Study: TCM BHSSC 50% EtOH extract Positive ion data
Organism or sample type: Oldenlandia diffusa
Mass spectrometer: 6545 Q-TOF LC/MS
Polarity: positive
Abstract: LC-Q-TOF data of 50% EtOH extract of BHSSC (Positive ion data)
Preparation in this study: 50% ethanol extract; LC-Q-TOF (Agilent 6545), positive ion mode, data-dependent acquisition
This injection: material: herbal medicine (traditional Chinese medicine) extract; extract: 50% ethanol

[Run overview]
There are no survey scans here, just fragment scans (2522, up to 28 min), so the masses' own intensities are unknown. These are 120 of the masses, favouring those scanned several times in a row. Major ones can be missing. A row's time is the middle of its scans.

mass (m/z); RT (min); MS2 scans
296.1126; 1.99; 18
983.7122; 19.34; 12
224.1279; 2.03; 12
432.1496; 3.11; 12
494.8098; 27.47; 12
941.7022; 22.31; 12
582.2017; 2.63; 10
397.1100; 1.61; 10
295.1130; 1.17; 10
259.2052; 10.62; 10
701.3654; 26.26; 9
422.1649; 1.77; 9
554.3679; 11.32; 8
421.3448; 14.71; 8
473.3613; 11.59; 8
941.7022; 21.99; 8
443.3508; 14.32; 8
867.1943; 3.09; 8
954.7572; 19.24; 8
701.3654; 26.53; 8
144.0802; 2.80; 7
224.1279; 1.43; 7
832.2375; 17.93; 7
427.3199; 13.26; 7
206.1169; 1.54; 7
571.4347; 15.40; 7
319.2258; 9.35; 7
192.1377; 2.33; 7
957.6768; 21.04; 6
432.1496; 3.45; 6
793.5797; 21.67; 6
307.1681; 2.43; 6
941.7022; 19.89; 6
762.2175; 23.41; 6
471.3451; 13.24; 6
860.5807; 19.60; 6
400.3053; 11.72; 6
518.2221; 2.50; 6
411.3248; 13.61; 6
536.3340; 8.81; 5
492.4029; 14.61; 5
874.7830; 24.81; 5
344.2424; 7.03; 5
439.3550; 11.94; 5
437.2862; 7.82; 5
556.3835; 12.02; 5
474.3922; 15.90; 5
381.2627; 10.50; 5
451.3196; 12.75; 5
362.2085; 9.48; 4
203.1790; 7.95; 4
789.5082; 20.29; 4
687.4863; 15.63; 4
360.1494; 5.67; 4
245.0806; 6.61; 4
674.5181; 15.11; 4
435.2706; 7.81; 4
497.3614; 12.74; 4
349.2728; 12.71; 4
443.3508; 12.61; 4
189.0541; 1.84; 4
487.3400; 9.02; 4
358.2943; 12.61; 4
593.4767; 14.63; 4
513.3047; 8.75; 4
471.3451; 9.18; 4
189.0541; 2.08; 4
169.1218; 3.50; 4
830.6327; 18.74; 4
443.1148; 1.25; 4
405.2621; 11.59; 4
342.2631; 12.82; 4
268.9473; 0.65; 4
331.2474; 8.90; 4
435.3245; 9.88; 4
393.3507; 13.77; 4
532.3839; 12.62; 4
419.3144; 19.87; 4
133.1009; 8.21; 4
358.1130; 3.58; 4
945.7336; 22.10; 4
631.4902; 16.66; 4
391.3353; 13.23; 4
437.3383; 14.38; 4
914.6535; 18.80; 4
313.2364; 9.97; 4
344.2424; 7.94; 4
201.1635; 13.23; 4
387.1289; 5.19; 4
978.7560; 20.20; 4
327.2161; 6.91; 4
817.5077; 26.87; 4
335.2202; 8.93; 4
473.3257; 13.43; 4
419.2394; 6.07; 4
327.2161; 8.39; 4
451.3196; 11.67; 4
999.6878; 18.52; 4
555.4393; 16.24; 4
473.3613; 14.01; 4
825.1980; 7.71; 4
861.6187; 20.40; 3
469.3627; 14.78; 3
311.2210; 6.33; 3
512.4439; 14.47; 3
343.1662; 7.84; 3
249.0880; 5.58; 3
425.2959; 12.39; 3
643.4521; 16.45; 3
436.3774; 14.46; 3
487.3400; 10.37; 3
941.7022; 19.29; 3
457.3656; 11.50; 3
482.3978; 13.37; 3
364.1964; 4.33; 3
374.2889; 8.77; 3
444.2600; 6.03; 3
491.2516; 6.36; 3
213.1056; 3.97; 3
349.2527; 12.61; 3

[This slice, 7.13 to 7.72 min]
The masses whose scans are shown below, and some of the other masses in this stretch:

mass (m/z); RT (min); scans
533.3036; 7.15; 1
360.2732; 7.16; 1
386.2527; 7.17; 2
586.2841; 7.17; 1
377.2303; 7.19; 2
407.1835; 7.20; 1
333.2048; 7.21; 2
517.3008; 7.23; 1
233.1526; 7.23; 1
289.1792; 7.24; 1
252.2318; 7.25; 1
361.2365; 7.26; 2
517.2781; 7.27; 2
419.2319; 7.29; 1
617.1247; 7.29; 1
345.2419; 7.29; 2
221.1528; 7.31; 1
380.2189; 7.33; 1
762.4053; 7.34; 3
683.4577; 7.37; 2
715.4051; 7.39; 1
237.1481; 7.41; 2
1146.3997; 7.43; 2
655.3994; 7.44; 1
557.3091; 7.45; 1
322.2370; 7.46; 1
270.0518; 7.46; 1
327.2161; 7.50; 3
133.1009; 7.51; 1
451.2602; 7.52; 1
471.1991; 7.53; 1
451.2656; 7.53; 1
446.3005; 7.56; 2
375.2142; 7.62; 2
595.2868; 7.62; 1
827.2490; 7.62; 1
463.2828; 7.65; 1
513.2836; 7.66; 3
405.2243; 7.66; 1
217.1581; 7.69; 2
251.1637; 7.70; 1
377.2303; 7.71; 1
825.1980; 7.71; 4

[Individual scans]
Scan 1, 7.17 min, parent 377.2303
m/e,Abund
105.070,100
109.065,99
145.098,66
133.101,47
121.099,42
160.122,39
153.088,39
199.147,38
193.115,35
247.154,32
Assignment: Ion C22H33O5+, likely [M+H]+ of C22H32O5; structure open. A better scan would help confirm this. Confidence 0.73.
Chance of each structure for C22H32O5 [M+H]+:
  15% CC1CC2C(C(O)CC3(C)C2CCC3(O)C(=O)CO)C2(C)CCC(=O)C=C12
  7% 16-Methylhydrocortisone, CC1CC2C3CCC4=CC(=O)CCC4(C)C3C(O)CC2(C)C1(O)C(=O)CO
  3% CC1(O)CC2(C)C(CCC2(O)C(=O)CO)C2CCC3=CC(=O)CCC3(C)C21
  75% something else

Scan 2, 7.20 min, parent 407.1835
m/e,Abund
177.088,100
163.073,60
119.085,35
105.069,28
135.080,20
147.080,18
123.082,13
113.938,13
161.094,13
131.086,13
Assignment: Best ion formula, uncertain: C20H32KO6+. This ion alone may not settle the call. Much of the strong signal is not assigned to this ion.

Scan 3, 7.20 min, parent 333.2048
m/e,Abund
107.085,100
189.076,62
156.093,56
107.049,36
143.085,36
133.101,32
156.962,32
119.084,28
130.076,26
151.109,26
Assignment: Assigned product ions: 107.085 C8H11+, 107.049 C7H7O+. Ion C20H29O4+, likely [M+H]+ of C20H28O4; structure open. Confidence 0.81.

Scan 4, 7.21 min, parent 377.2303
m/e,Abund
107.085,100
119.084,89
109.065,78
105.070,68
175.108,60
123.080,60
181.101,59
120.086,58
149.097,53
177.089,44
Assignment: Fragments: 119.084 C9H11+, 109.065 C7H9O+, 107.085 C8H11+. Ion C22H33O5+, likely [M+H]+ of C22H32O5; structure open. Confidence 0.79.
Chance of each structure for C22H32O5 [M+H]+:
  20% CC1CC2C(C(O)CC3(C)C2CCC3(O)C(=O)CO)C2(C)CCC(=O)C=C12
  9% 16-Methylhydrocortisone, CC1CC2C3CCC4=CC(=O)CCC4(C)C3C(O)CC2(C)C1(O)C(=O)CO
  4% CC1(O)CC2(C)C(CCC2(O)C(=O)CO)C2CCC3=CC(=O)CCC3(C)C21
  67% something else

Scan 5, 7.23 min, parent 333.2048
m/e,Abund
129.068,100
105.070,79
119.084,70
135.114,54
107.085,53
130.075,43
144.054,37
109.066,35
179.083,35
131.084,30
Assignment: Assigned ions: 119.084 C9H11+, 105.070 C8H9+. Ion C20H29O4+, likely [M+H]+ of C20H28O4; structure open. Much of the strong signal is not assigned to this ion.

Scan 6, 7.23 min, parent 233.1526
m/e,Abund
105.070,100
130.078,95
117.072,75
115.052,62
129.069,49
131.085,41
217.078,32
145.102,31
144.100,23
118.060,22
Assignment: The ion is C15H21O2+. Confidence 0.99.
Chance of each structure for C15H20O2 [M+H]+:
  17% Helenine, C=C1C(=O)OC2CC3(C)CCCC(C)C3=CC12
  6% C=C1C(=O)OC2CC3=CCC(C)CC3(C)CC12
  6% Frullanolide, C=C1C(=O)OC2C3=C(C)CCCC3(C)CCC12
  71% something else

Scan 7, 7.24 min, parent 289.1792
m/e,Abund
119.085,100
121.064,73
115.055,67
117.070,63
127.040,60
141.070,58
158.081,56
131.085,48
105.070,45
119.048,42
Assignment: Fragment formulas: 121.064 C8H9O+, 119.085 C9H11+. Best ion formula, uncertain: C18H25O3+. Confidence 0.81.

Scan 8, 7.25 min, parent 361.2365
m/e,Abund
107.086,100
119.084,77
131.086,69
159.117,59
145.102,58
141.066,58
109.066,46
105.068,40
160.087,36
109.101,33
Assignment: Ion C22H33O4+, likely [M+H]+ of C22H32O4; structure open. Confidence 0.74.

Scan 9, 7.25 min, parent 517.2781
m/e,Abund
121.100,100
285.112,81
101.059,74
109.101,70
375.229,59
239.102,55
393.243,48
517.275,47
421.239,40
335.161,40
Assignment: Fragment formulas: 375.229 C26H31O2+, 285.112 C17H17O4+, 109.101 C8H13+, 101.059 C5H9O2+. Best ion formula, uncertain: C29H41O8+. Confidence 0.57.
Chance of each structure for C29H40O8 [M+H]+:
  20% Lucidenic acid E, CC(=O)OC1C(=O)C2=C(C(=O)CC3C2(C)CCC(O)C3(C)C)C2(C)C(=O)CC(C(C)CCC(=O)O)C12C
  80% something else

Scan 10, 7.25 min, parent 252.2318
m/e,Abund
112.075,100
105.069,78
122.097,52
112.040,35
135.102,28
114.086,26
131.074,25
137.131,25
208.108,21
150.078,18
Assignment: Ranked ion formulas (unconfirmed): C16H30NO+ 0.77. The first would be C16H29NO as [M+H]+. If C16H30NO+: assigned ions: 122.097 C8H12N+, 112.075 C6H10NO+, 105.069 C8H9+.

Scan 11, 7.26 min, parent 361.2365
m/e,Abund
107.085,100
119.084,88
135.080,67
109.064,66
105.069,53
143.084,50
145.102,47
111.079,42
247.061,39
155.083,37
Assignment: Assigned product ions: 143.084 C11H11+, 135.080 C9H11O+, 119.084 C9H11+, 109.064 C7H9O+, 107.085 C8H11+, 105.069 C8H9+. Ion C22H33O4+, likely [M+H]+ of C22H32O4; structure open. Confidence 0.84.
Chance of each structure for C22H32O4 [M+H]+:
  14% Iloprost, CC#CCC(C)C(O)C=CC1C(O)CC2CC(=CCCCC(=O)O)CC21
  86% something else

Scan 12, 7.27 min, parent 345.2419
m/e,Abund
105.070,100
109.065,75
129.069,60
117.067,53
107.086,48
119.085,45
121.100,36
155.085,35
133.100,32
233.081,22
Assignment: Fragments: 129.069 C10H9+, 109.065 C7H9O+, 105.070 C8H9+. The ion is C22H33O3+. Confidence 0.93.

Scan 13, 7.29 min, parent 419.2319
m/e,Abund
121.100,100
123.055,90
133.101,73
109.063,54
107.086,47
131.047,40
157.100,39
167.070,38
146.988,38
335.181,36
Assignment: Small ions: 157.100 C12H13+, 107.086 C8H11+.

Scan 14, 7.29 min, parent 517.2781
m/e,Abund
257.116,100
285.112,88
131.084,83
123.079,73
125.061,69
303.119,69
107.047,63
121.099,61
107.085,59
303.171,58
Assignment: Peaks explained: 285.112 C17H17O4+, 257.116 C16H17O3+, 131.084 C10H11+. Best ion formula, uncertain: C29H41O8+. Confidence 0.55.

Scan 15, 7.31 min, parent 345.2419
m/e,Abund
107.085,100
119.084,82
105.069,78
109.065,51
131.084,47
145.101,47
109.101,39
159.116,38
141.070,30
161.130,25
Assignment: Fragment formulas: 119.084 C9H11+, 107.085 C8H11+. The ion is C22H33O3+. Confidence 1.00.
Chance of each structure for C22H32O3 [M+H]+:
  39% Metenolone acetate, CC(=O)OC1CCC2C3CCC4CC(=O)C=C(C)C4(C)C3CCC12C
  61% something else

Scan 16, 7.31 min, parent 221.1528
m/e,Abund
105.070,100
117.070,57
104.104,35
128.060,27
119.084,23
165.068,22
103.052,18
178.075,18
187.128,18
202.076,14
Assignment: Assigned product ions: 119.084 C9H11+, 117.070 C9H9+, 105.070 C8H9+. Ion C14H21O2+, likely [M+H]+ of C14H20O2; structure open. Confidence 0.73.
Chance of each structure for C14H20O2 [M+H]+:
  29% 2-Phenylethyl hexanoate, CCCCCC(=O)OCCc1ccccc1
  71% something else

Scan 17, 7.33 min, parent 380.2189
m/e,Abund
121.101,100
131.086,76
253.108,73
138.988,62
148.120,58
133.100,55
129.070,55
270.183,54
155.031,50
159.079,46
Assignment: Small ions: 129.070 C10H9+.

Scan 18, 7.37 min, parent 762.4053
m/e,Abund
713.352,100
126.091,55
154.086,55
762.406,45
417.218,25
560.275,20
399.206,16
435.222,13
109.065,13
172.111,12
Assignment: Small ions: 172.111 C12H14N+.

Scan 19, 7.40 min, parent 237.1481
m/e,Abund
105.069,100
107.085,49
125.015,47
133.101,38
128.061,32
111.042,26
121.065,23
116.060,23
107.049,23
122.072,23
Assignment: Fragments: 121.065 C8H9O+, 107.085 C8H11+, 107.049 C7H7O+, 105.069 C8H9+. Ion C14H21O3+, likely [M+H]+ of C14H20O3; structure open. Confidence 0.83.

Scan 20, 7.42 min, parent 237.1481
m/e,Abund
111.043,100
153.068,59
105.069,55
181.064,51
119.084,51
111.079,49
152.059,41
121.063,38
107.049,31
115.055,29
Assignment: Assigned ions: 153.068 C12H9+, 121.063 C8H9O+, 119.084 C9H11+, 111.079 C7H11O+, 111.043 C6H7O2+, 105.069 C8H9+. Ion C14H21O3+, likely [M+H]+ of C14H20O3; structure open. Confidence 0.90.

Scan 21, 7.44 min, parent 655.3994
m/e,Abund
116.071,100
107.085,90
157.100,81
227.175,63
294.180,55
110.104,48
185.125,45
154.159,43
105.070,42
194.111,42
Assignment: Small ions: 154.159 C10H20N+, 116.071 C5H10NO2+, 105.070 C8H9+.

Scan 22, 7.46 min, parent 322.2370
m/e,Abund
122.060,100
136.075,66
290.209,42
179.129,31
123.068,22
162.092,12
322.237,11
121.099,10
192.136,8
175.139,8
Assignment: Fragment formulas: 290.209 C18H28NO2+, 162.092 C10H12NO+, 136.075 C8H10NO+, 122.060 C7H8NO+. Ion C19H32NO3+, likely [M+H]+ of C19H31NO3; structure open. Confidence 0.99.
Chance of each structure for C19H31NO3 [M+H]+:
  10% methyl 12-(4-hydroxyanilino)dodecanoate, COC(=O)CCCCCCCCCCCNc1ccc(O)cc1
  5% methyl 12-(5-hydroxy-6-methyl-2-pyridinyl)dodecanoate, COC(=O)CCCCCCCCCCCc1ccc(O)c(C)n1
  5% Cc1nc(CCCCCCC(=O)CCCCCCO)ccc1O (in silico)
  80% something else

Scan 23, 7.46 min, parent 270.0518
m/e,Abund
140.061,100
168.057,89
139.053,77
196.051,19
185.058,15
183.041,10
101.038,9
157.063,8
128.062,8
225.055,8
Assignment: Precursor loses C2H2O3 to 196.051. Ranked ion formulas (unconfirmed): C11H13NO5P+ 0.59. The first would be C11H12NO5P as [M+H]+.

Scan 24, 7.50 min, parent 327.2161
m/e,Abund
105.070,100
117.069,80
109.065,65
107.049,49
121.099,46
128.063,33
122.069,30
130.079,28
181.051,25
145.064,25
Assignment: Peaks explained: 117.069 C9H9+, 109.065 C7H9O+, 107.049 C7H7O+, 105.070 C8H9+. Best ion formula, uncertain: C18H31O5+. Confidence 0.56.

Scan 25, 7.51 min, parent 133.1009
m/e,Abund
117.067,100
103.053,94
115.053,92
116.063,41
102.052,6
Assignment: The ion is C10H13+. Much of the strong signal is not assigned to this ion.

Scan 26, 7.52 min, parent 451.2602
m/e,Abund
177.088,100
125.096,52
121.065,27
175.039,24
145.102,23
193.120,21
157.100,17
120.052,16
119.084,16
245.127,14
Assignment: Small ions: 145.102 C11H13+. Ranked ion formulas (unconfirmed): C27H35N2O4+ 0.15.

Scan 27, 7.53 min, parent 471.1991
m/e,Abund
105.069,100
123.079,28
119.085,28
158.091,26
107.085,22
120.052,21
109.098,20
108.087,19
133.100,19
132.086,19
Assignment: Small ions: 107.085 C8H11+.

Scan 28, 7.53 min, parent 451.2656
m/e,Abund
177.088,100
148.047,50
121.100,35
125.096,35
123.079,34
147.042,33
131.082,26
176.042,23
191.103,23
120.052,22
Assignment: No annotation.

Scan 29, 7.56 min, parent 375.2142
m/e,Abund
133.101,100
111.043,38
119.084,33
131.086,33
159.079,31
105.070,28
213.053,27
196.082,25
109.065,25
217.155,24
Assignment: Small ions: 131.086 C10H11+, 105.070 C8H9+.

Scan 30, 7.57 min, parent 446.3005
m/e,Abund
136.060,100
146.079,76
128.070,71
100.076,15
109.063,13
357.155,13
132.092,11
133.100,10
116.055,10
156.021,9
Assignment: Small ions: 146.079 C6H12NO3+.

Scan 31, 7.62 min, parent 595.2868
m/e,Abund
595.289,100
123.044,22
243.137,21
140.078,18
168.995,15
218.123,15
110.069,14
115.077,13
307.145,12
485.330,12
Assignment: Best ion formula, uncertain: C32H44NaO9+. This ion alone may not settle the call. Confidence 0.85.

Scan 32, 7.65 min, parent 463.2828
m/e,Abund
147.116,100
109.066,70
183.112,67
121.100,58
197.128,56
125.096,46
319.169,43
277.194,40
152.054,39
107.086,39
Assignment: Small ions: 109.066 C7H9O+, 107.086 C8H11+.

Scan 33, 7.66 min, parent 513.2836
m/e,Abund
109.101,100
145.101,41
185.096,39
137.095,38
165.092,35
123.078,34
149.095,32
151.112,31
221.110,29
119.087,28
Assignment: Peaks explained: 185.096 C13H13O+, 145.101 C11H13+, 137.095 C9H13O+, 109.101 C8H13+. Best ion formula, uncertain: C30H41O7+. Confidence 0.68.

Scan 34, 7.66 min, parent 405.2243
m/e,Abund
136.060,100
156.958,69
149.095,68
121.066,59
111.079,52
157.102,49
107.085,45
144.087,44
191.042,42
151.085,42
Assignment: Small ions: 157.102 C12H13+, 107.085 C8H11+.

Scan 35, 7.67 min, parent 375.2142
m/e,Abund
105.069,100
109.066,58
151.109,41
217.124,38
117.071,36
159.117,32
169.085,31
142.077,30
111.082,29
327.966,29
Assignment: Small ions: 159.117 C12H15+, 117.071 C9H9+, 109.066 C7H9O+, 105.069 C8H9+.

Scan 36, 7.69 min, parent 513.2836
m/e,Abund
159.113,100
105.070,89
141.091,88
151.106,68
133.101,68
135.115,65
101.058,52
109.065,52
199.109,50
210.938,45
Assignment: Small ions: 151.106 C5H15N2O3+, 105.070 C8H9+.

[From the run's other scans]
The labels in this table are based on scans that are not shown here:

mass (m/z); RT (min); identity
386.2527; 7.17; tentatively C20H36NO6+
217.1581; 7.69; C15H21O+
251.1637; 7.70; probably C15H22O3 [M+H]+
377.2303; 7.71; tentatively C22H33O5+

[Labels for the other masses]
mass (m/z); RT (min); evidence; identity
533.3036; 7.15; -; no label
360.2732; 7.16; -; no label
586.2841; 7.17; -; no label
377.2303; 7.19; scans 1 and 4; probably C22H32O5 [M+H]+
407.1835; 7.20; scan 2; tentatively C20H32KO6+ (the spectrum may be mixed)
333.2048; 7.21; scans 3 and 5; probably C20H28O4 [M+H]+
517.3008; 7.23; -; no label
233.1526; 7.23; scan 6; C15H21O2+
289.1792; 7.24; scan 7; tentatively C18H25O3+
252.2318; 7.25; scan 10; no label
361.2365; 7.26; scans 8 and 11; probably C22H32O4 [M+H]+
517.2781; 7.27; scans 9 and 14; tentatively C29H41O8+
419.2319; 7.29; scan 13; no label
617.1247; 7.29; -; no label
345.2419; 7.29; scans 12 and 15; C22H33O3+
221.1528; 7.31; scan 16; probably C14H20O2 [M+H]+
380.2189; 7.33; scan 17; no label
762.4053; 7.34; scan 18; no label
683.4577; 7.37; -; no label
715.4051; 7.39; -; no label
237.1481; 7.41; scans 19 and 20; probably C14H20O3 [M+H]+
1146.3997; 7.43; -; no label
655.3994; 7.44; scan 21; no label
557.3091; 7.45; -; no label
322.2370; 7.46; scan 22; probably C19H31NO3 [M+H]+
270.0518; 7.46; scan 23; no label
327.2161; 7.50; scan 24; tentatively C18H31O5+
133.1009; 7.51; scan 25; probably C10H13+ (the spectrum may be mixed)
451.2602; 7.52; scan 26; no label
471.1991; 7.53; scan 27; no label
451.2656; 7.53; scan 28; no label
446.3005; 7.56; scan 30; no label
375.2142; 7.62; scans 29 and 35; no label
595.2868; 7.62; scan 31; tentatively C32H44NaO9+
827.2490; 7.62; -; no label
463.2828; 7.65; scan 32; no label
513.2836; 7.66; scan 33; tentatively C30H41O7+
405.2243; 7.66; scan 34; no label
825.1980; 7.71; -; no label